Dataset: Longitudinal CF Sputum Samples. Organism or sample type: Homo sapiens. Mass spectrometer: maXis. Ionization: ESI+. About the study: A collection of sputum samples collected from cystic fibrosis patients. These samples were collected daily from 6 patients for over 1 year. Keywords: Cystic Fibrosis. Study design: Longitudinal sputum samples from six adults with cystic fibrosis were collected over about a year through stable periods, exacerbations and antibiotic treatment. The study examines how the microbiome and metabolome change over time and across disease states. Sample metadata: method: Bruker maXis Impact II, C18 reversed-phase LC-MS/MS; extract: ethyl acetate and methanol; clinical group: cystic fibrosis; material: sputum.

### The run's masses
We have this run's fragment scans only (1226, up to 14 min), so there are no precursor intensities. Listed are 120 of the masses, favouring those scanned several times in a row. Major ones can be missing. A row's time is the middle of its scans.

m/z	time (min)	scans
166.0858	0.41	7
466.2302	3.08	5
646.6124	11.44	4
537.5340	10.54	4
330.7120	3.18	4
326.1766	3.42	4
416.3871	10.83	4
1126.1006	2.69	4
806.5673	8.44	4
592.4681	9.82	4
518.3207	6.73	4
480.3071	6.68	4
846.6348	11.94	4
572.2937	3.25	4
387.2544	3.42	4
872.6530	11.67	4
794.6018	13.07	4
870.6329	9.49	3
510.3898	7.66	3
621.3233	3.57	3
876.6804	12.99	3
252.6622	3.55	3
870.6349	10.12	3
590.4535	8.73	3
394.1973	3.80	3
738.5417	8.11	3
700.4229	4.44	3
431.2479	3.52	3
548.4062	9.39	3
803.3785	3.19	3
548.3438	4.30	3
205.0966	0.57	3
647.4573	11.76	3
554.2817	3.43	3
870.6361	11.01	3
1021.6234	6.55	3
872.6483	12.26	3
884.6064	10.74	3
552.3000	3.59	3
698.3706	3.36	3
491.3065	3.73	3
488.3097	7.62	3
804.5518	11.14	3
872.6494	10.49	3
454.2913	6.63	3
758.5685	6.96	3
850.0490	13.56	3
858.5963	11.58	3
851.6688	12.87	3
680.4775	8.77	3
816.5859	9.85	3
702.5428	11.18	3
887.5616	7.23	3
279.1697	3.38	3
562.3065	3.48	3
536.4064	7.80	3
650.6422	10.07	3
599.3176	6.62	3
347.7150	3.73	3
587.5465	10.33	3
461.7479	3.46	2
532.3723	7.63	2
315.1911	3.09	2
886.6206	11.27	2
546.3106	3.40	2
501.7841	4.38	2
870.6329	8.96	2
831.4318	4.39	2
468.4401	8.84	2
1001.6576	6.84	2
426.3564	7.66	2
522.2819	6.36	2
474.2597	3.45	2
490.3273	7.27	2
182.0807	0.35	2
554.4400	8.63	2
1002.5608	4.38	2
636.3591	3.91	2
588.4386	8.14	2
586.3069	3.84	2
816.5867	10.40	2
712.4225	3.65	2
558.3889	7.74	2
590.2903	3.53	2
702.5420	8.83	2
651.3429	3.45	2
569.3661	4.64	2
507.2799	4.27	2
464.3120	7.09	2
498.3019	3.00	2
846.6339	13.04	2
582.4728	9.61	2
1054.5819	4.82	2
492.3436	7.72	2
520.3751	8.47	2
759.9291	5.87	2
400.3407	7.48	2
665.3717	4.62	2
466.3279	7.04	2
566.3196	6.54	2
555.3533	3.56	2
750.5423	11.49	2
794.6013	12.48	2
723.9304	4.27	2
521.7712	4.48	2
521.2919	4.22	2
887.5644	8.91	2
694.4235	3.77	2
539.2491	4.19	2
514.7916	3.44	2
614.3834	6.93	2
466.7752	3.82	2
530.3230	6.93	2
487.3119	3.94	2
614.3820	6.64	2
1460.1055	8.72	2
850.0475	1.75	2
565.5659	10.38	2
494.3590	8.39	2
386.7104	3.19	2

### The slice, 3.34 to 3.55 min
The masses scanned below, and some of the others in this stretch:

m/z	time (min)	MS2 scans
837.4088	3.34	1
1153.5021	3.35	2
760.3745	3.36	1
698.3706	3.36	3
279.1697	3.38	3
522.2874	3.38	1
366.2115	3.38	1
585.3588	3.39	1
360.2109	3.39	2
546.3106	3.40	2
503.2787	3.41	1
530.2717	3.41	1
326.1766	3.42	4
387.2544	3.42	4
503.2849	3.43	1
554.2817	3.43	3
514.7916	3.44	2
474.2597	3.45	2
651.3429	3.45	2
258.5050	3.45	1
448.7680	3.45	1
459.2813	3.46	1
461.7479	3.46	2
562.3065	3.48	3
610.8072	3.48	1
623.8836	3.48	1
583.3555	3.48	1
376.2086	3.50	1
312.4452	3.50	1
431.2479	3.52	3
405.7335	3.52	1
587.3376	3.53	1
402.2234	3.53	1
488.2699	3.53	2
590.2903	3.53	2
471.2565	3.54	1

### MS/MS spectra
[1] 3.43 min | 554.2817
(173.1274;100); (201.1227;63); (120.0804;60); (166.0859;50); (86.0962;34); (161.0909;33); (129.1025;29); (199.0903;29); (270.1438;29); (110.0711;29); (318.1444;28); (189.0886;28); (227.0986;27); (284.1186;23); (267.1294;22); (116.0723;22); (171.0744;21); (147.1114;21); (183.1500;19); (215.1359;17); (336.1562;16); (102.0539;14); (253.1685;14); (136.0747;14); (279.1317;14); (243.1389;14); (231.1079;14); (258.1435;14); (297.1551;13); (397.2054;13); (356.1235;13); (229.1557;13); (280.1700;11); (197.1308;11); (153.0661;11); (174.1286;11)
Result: Likely formula C25H39N5O9 ([M+H]+, ion C25H40N5O9+).

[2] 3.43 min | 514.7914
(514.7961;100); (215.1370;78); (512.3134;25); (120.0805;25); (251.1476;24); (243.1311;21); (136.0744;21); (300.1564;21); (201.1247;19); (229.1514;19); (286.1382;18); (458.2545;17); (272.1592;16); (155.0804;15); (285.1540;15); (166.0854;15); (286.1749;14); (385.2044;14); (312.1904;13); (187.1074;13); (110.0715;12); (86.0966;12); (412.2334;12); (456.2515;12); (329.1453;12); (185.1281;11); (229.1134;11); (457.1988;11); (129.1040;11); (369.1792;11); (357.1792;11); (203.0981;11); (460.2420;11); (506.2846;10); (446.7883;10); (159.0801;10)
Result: Fragments with one fitting formula: 120.0805 C8H10N+, 86.0966 C5H12N+. Commonly read as 120.0805 (phenylalanine immonium), 86.0966 (leucine or isoleucine immonium), though other structures fit.

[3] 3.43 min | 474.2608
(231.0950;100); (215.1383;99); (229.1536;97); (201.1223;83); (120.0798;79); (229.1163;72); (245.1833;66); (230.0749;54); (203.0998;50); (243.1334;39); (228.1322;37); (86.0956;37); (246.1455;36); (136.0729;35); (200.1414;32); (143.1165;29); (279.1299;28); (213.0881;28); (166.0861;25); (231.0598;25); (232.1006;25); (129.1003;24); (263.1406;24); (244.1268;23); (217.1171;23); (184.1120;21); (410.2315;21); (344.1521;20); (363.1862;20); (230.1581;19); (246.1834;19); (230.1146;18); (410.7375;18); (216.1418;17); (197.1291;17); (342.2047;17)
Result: Fragments with one fitting formula: 166.0861 C9H12NO2+, 120.0798 C8H10N+. Commonly read as 120.0798 (phenylalanine immonium), though other structures fit.

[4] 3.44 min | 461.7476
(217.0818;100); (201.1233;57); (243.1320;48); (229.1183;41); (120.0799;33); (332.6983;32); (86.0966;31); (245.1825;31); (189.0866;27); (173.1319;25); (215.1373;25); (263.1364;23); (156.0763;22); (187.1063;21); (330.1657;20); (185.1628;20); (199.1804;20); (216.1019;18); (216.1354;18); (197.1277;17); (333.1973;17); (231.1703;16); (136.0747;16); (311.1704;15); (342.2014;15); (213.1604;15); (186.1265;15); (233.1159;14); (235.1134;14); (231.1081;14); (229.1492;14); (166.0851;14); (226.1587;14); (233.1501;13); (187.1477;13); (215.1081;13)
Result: Fragments with one fitting formula: 173.1319 C13H17+, 156.0763 C6H10N3O2+, 136.0747 C8H10NO+, 120.0799 C8H10N+, 86.0966 C5H12N+. Commonly read as 136.0747 (tyrosine immonium), 120.0799 (phenylalanine immonium), 86.0966 (leucine or isoleucine immonium), though other structures fit.

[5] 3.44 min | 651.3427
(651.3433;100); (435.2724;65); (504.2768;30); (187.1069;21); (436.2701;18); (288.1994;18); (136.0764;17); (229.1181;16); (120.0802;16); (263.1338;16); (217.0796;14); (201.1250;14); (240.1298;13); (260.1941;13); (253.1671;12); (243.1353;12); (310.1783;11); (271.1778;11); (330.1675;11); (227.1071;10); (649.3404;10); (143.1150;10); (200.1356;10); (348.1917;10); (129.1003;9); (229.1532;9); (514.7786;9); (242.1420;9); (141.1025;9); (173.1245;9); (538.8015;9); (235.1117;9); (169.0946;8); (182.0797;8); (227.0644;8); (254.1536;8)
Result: Best ion formula, uncertain: C29H47N8O9+. A better scan would help confirm this.

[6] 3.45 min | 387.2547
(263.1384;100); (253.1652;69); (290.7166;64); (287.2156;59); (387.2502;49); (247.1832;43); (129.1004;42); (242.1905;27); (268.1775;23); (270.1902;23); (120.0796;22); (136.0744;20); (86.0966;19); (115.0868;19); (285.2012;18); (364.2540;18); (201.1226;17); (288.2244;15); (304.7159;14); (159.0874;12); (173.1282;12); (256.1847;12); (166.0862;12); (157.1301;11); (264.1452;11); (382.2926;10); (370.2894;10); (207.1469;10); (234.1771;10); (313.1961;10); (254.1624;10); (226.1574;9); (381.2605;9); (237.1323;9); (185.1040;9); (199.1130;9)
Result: Fragments with one fitting formula: 173.1282 C8H17N2O2+, 166.0862 C9H12NO2+, 86.0966 C5H12N+. Commonly read as 86.0966 (leucine or isoleucine immonium), though other structures fit.

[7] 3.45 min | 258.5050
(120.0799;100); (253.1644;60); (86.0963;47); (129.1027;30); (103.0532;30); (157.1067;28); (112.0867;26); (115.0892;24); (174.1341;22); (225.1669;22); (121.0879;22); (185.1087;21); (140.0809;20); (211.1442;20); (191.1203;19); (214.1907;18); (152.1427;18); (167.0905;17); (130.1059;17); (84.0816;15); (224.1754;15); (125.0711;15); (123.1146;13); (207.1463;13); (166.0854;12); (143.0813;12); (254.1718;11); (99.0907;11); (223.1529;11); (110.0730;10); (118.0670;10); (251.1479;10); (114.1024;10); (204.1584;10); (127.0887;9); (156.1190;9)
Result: No annotation.

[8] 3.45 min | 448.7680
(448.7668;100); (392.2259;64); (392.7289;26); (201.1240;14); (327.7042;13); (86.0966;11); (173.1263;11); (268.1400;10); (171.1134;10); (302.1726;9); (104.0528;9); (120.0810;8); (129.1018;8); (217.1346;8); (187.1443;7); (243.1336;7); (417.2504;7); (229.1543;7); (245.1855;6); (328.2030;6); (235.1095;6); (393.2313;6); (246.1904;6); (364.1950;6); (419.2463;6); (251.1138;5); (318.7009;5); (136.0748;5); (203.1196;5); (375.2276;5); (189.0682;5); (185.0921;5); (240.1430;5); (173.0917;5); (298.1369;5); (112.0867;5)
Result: Fragments with one fitting formula: 173.0917 C7H13N2O3+, 136.0748 C8H10NO+, 129.1018 C6H13N2O+, 112.0867 C5H10N3+, 86.0966 C5H12N+. Commonly read as 86.0966 (leucine or isoleucine immonium), though other structures fit.

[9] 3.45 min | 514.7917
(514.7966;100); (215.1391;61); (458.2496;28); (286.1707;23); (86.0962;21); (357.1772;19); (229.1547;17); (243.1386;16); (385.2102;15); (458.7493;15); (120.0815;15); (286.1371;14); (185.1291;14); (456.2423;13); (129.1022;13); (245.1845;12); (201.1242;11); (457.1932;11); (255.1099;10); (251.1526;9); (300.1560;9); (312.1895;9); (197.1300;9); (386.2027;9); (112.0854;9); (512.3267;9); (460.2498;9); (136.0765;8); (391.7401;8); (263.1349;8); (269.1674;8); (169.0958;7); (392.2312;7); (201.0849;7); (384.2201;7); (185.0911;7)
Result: Fragments with one fitting formula: 129.1022 C6H13N2O+, 86.0962 C5H12N+. Commonly read as 86.0962 (leucine or isoleucine immonium), though other structures fit.

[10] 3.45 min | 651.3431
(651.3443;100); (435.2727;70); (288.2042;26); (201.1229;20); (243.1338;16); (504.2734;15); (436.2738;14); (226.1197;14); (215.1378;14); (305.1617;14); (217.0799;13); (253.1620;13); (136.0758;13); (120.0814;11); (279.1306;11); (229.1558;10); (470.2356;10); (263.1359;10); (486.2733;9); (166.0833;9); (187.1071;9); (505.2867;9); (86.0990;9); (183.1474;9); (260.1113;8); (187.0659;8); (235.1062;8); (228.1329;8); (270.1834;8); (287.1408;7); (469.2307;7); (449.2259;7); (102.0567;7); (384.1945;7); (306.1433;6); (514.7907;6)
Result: Neutral losses: C6H10O4 to 505.2867. Best ion formula, uncertain: C29H47N8O9+. A better scan would help confirm this.

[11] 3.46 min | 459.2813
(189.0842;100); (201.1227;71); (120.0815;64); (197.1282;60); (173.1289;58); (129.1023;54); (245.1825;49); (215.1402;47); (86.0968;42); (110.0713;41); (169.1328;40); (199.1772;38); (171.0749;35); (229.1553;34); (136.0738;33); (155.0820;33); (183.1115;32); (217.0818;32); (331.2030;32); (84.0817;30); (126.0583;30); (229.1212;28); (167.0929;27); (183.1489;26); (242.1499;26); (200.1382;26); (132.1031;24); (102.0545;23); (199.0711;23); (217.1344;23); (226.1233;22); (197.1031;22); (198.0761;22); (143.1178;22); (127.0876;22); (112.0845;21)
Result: Fragments with one fitting formula: 169.1328 C9H17N2O+, 143.1178 C7H15N2O+, 129.1023 C6H13N2O+, 110.0713 C5H8N3+, 102.0545 C4H8NO2+. Commonly read as 110.0713 (histidine immonium), though other structures fit.

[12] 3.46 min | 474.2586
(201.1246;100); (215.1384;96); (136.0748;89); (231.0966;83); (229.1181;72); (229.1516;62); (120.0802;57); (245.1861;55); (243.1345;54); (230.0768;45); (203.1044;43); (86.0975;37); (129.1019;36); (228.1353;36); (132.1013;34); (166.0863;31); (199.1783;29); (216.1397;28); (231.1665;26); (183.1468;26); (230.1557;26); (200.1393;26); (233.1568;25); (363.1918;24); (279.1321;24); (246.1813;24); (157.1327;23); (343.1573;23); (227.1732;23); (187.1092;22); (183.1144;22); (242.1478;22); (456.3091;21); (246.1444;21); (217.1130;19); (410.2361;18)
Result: Best ion formula, uncertain: C25H36N3O6+. The call may need more than this one scan.

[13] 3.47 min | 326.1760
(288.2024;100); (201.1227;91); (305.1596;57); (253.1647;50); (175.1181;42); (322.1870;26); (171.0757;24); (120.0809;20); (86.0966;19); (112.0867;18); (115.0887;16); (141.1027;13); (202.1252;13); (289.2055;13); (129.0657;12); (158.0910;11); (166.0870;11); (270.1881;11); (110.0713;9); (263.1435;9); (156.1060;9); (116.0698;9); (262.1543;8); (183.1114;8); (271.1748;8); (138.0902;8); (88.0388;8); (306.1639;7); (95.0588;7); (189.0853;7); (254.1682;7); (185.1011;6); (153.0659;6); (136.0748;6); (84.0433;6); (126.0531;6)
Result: Fragments with one fitting formula: 116.0698 C5H10NO2+, 112.0867 C5H10N3+, 110.0713 C5H8N3+, 88.0388 C3H6NO2+, 86.0966 C5H12N+. Commonly read as 86.0966 (leucine or isoleucine immonium), though other structures fit.

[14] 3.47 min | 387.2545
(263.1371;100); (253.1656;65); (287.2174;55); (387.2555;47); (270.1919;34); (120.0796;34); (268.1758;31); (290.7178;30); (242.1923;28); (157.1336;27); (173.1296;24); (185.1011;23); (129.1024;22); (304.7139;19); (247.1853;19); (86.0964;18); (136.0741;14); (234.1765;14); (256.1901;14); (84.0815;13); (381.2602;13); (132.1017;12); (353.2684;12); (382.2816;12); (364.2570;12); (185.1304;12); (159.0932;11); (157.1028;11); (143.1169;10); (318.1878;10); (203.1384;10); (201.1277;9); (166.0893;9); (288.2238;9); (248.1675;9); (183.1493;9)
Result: Fragments with one fitting formula: 143.1169 C7H15N2O+, 132.1017 C6H14NO2+, 86.0964 C5H12N+. Commonly read as 86.0964 (leucine or isoleucine immonium), though other structures fit.

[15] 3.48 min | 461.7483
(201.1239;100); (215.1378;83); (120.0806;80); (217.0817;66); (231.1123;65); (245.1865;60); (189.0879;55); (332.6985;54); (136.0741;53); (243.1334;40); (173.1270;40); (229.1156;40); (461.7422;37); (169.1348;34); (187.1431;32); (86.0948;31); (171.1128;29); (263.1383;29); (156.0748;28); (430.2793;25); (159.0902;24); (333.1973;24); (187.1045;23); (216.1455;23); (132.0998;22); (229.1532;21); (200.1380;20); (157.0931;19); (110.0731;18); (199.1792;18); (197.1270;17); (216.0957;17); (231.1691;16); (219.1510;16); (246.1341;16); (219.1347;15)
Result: Fragments with one fitting formula: 171.1128 C8H15N2O2+, 120.0806 C8H10N+. Commonly read as 120.0806 (phenylalanine immonium), though other structures fit.

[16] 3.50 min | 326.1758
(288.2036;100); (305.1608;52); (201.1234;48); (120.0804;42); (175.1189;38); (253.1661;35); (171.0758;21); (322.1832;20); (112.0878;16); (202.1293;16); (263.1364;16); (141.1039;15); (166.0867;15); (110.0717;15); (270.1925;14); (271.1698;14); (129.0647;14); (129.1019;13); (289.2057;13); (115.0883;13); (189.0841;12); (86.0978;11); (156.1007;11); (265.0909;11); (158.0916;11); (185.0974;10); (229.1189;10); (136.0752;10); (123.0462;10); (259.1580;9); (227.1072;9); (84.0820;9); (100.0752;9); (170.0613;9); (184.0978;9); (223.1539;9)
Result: Fragments with one fitting formula: 136.0752 C8H10NO+, 129.1019 C6H13N2O+, 120.0804 C8H10N+, 100.0752 C5H10NO+. Commonly read as 120.0804 (phenylalanine immonium), though other structures fit.

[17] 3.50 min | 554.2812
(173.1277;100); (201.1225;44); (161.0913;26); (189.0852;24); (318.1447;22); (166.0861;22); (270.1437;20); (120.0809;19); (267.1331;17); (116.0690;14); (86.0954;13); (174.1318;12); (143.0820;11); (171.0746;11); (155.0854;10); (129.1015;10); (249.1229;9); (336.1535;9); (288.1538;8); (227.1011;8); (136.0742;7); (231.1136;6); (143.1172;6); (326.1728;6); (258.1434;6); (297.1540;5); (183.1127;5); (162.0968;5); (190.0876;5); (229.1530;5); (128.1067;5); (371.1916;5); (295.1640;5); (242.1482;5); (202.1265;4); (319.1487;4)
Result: Likely formula C25H39N5O9 ([M+H]+, ion C25H40N5O9+).
Chance of each structure for C25H39N5O9 [M+H]+:
- CC(C)CC(NC(=O)C(N)CO)C(=O)NC(CO)C(=O)NC(C(=O)NC(Cc1ccccc1)C(=O)O)C(C)O (in silico), p=7%
- CCC(C)C(NC(=O)C(N)CO)C(=O)NC(CO)C(=O)NC(C(=O)NC(Cc1ccccc1)C(=O)O)C(C)O (in silico), p=4%
- other, p=89%

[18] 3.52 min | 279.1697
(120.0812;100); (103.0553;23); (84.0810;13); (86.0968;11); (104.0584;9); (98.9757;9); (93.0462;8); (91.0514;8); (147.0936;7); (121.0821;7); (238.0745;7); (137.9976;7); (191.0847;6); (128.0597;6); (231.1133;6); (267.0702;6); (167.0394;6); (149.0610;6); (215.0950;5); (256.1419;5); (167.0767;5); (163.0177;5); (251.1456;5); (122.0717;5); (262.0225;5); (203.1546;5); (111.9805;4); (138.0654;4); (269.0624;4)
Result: Fragment formulas: 120.0812 C8H10N+, 86.0968 C5H12N+, 84.0810 C5H10N+. Likely formula C15H22N2O3 ([M+H]+, ion C15H23N2O3+). Class: Carboxylic acids and derivatives.
Chance of each structure for C15H22N2O3 [M+H]+:
- H-Phe-Leu-OH, CC(C)CC(NC(=O)C(N)Cc1ccccc1)C(=O)O, p=10%
- Phenylalanylisoleucine, CCC(C)C(NC(=O)C(N)Cc1ccccc1)C(=O)O, p=4%
- other, p=86%

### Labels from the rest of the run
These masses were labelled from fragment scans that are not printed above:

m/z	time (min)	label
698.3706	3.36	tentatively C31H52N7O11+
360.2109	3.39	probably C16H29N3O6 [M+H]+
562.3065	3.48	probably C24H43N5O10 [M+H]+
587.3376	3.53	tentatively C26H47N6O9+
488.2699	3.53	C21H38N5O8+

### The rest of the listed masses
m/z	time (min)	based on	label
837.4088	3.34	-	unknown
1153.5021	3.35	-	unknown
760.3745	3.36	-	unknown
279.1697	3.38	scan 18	probably C15H22N2O3 [M+H]+
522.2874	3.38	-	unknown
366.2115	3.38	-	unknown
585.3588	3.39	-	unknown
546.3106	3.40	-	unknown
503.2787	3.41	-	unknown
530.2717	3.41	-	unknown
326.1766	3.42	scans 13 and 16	unknown
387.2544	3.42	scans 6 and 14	unknown
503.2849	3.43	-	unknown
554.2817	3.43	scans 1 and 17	probably C25H39N5O9 [M+H]+
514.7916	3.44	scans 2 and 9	unknown
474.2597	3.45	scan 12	tentatively C25H36N3O6+
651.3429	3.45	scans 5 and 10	tentatively C29H47N8O9+
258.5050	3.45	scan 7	unknown
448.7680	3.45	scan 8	unknown
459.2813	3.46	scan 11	unknown
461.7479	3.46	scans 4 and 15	unknown
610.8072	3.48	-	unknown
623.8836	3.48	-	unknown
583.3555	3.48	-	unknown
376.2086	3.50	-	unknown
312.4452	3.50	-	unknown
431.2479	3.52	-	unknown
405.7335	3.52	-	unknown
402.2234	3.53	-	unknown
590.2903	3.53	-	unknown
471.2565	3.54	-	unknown